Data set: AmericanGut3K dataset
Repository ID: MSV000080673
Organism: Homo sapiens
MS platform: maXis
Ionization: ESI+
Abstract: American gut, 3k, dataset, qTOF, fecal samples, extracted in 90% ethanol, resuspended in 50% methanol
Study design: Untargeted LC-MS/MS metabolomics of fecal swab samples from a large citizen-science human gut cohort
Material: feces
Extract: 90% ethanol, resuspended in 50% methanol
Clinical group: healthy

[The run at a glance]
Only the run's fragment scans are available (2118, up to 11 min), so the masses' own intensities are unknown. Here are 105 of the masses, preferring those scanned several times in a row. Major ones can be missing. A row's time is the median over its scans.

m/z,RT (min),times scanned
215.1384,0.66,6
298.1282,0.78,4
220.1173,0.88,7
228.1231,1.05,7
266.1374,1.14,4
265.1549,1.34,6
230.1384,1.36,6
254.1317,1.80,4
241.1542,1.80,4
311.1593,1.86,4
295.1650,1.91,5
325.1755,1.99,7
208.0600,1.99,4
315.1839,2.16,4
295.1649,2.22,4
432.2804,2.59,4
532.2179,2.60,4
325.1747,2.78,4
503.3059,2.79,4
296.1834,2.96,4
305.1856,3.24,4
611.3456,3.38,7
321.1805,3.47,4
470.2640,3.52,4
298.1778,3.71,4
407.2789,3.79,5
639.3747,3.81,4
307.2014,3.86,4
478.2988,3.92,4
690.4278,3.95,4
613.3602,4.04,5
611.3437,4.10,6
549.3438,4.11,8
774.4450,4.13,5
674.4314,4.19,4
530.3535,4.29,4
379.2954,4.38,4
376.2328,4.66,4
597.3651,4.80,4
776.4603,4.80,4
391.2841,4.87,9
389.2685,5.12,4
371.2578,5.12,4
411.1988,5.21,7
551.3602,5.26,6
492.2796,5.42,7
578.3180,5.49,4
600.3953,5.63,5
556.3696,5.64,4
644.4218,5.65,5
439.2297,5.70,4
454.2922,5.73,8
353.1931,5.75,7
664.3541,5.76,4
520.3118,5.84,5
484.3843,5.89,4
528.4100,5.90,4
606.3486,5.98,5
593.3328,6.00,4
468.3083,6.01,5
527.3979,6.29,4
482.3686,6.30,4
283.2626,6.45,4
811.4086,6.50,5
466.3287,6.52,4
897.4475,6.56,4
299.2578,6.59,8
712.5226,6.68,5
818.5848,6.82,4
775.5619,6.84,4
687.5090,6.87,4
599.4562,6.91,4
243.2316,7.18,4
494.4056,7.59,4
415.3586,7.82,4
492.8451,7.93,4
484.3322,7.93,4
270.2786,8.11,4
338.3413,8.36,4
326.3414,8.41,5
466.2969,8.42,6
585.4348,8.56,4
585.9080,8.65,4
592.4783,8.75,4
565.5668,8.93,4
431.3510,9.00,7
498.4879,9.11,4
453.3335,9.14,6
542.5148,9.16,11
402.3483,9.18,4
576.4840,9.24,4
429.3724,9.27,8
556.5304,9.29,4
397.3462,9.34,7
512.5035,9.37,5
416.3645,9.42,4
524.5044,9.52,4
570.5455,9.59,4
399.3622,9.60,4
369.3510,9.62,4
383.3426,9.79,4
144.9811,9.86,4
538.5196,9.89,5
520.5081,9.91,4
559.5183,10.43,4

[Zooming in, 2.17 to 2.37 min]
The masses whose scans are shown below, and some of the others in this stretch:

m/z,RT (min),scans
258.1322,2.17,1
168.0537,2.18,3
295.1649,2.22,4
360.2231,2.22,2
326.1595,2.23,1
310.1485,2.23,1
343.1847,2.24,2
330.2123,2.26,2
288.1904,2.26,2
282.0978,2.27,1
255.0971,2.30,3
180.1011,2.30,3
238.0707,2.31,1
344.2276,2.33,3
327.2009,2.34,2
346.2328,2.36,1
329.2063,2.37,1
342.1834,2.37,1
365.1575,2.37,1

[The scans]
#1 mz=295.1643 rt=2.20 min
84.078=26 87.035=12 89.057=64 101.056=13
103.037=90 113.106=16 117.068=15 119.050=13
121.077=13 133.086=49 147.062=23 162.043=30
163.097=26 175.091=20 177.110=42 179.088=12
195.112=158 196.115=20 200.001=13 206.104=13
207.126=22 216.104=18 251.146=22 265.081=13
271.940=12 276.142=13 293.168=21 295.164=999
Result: Tentative composition C15H23N2O4+. This scan alone may not settle the call.

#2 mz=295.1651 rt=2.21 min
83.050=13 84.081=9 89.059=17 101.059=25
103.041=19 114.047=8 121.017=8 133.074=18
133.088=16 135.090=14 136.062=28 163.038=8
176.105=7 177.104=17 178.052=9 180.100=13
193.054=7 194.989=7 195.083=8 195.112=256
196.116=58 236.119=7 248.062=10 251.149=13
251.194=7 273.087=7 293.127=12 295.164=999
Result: Fragment formulas: 195.112 C10H15N2O2+, 101.059 C5H9O2+, 83.050 C5H7O+. Tentative composition C15H23N2O4+. Estimated probability 0.57.

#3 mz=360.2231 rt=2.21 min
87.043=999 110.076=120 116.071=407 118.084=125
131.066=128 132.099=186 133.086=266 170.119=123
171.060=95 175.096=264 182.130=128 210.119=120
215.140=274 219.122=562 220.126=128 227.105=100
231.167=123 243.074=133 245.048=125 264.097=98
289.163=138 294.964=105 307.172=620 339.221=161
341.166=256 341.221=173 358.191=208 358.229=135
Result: Fragments with one fitting formula: 133.086 C6H13O3+, 116.071 C5H10NO2+, 87.043 C4H7O2+. Commonly read as 133.086 (polyethylene glycol unit), though other structures fit.

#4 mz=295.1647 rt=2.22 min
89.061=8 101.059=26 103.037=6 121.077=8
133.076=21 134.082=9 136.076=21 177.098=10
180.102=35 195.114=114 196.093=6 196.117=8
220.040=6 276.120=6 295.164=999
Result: Tentative composition C15H23N2O4+. This scan alone may not settle the call.

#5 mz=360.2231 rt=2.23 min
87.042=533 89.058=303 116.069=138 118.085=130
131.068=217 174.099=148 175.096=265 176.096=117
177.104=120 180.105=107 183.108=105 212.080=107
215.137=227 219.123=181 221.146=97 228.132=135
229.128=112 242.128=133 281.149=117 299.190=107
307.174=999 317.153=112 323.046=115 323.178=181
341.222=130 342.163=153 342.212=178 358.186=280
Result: Neutral losses: H2O to 342.212. Fragments with one fitting formula: 118.085 C5H12NO2+.

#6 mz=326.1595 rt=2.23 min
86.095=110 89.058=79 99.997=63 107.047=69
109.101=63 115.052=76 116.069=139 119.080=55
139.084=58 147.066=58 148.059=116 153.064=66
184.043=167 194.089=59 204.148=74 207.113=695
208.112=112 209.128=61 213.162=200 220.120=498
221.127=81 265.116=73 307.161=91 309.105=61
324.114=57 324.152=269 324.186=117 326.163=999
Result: Fragments with one fitting formula: 119.080 C4H11N2O2+, 109.101 C8H13+, 89.058 C4H9O2+.

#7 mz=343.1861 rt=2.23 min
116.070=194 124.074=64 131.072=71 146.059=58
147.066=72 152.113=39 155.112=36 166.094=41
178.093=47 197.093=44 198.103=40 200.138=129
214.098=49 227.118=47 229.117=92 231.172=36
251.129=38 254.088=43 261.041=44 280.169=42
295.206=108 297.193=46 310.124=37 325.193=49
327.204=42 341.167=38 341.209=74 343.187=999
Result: The ion is C16H27N2O6+. This scan alone may not settle the call.

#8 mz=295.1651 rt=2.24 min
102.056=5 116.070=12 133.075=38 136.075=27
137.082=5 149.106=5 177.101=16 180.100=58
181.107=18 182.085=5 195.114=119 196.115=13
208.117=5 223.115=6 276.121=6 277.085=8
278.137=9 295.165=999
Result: Fragment formulas: 278.137 C15H20NO4+, 180.100 C10H14NO2+, 177.101 C10H13N2O+, 136.075 C8H10NO+, 133.075 C8H9N2+, 116.070 C5H10NO2+. Likely formula C15H22N2O4 ([M+H]+, ion C15H23N2O4+). Estimated probability 0.79.

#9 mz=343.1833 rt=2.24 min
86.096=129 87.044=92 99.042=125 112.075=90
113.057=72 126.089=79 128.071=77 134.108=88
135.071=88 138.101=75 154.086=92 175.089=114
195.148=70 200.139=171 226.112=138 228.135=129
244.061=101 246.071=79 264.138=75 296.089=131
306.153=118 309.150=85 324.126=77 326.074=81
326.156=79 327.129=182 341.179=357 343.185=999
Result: Neutral losses: NH3 to 326.156. Fragments with one fitting formula: 138.101 C7H12N3+, 87.044 C4H7O2+, 86.096 C5H12N+. Commonly read as 86.096 (leucine or isoleucine immonium), though other structures fit.

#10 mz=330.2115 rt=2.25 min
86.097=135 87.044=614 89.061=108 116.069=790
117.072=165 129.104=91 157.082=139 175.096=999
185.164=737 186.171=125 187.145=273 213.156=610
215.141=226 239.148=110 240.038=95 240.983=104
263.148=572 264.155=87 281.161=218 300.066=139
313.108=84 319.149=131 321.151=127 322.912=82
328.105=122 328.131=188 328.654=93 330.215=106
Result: Neutral losses: C3H9NO2 to 239.148. Fragments with one fitting formula: 87.044 C4H7O2+, 86.097 C5H12N+.

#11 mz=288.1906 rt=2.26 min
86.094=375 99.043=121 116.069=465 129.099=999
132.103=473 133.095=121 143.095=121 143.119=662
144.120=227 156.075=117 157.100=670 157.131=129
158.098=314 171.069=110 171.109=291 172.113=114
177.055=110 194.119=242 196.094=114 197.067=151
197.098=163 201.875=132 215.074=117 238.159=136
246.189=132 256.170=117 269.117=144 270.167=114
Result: Tentative composition C13H26N3O4+. This scan alone may not settle the call.

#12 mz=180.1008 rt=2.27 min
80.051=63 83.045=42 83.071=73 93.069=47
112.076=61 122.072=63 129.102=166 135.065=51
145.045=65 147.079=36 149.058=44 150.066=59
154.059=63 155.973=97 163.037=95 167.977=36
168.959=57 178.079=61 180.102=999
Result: Neutral losses: CH5N to 149.058. Tentative composition C10H14NO2+. This scan alone may not settle the call.

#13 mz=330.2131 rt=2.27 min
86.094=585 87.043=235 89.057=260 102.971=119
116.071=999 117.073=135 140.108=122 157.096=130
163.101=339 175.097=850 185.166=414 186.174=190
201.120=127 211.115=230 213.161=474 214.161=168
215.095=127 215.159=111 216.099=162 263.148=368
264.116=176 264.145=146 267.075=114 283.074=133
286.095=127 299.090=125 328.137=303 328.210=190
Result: Fragments with one fitting formula: 116.071 C5H10NO2+, 87.043 C4H7O2+.

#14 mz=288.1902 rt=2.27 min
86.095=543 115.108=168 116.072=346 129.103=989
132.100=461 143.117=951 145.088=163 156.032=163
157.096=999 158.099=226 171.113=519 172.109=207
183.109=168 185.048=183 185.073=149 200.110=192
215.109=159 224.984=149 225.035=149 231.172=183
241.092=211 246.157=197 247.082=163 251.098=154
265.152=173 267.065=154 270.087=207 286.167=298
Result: Tentative composition C13H26N3O4+. This scan alone may not settle the call.

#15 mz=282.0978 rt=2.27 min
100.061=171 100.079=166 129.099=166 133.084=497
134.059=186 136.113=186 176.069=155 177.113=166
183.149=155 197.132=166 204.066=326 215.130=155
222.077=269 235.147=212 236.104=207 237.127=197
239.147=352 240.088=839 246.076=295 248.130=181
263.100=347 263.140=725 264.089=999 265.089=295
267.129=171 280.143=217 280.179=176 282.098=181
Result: Neutral losses: 2 H2O to 246.076. Fragments: 246.076 C14H8N5+, 240.088 C12H10N5O+. Tentative composition C14H12N5O2+.

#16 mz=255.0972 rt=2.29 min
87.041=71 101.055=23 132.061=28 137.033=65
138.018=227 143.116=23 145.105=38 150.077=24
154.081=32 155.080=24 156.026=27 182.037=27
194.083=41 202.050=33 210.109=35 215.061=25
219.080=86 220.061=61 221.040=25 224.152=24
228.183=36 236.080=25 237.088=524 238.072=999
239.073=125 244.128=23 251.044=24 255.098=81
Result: The ion is C11H15N2O5+. This scan alone may not settle the call.

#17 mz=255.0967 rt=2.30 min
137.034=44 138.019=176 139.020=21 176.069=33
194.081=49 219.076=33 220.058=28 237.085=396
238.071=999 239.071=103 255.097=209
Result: Fragment formulas: 238.071 C11H12NO5+, 237.085 C11H13N2O4+. The ion is C11H15N2O5+. Estimated probability 1.00.

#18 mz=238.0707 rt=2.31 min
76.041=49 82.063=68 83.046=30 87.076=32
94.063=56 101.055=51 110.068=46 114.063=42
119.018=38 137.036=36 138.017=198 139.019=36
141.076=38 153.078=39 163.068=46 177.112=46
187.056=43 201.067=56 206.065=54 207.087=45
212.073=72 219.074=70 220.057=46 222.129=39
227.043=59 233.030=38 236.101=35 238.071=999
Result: The ion is C11H12NO5+. Another ion of the same compound would help confirm this.

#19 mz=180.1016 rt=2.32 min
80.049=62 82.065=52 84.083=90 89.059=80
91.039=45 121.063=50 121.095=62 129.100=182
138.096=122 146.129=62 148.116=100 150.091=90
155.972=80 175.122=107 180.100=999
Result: Neutral losses: CH2O to 150.091. Peaks explained: 150.091 C9H12NO+, 121.063 C8H9O+, 82.065 C5H8N+, 80.049 C5H6N+. Likely formula C10H13NO2 ([M+H]+, ion C10H14NO2+).

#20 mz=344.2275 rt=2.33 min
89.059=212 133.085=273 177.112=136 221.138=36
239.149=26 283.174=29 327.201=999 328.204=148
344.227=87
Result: Peaks explained: 327.201 C14H31O8+, 177.112 C8H17O4+, 133.085 C6H13O3+, 89.059 C4H9O2+. heptaethylene glycol, OCCOCCOCCOCCOCCOCCOCCO; C14H30O8, [M+NH4]+. No standard was run. Estimated probability 0.97. Likely class: Organooxygen compounds.
Candidates for C14H30O8 [M+NH4]+, with the chance of each:
heptaethylene glycol, OCCOCCOCCOCCOCCOCCOCCO (0.97)
other (0.03)

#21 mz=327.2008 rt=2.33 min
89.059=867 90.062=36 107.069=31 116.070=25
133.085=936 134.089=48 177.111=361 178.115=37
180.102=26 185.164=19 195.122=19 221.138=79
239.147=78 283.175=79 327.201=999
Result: Elutes with scan 20, and together they fit one molecule, C14H30O8, as [M+NH4]+ there and [M+H]+ here. That would make the ion C14H31O8+.

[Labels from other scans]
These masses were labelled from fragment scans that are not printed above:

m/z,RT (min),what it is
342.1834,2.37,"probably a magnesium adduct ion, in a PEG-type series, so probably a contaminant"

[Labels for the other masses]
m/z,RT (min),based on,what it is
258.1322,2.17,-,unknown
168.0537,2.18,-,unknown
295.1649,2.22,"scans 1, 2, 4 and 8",probably C15H22N2O4 [M+H]+
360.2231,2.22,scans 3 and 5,unknown
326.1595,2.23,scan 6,unknown
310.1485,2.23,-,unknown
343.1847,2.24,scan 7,probably C16H27N2O6+
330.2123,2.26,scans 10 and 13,unknown
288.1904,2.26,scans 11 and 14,tentatively C13H26N3O4+
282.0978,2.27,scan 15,tentatively C14H12N5O2+
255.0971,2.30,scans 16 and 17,probably C11H15N2O5+
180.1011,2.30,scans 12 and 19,probably C10H13NO2 [M+H]+
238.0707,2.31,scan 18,probably C11H12NO5+
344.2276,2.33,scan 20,"heptaethylene glycol, C14H30O8 [M+NH4]+, usually a lab contaminant"
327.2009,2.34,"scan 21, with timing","probably [M+H]+ of the molecule that gives 344.2276 (heptaethylene glycol), usually a lab contaminant"
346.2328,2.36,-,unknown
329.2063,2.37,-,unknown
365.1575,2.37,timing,"probably [M+K]+ of the molecule that gives 344.2276 (heptaethylene glycol), usually a lab contaminant"

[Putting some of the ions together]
- At 2.33 min, 3 masses probably come from one molecule, heptaethylene glycol (C14H30O8), usually a lab contaminant: 344.2276 [M+NH4]+, 327.2009 [M+H]+ and 365.1575 [M+K]+.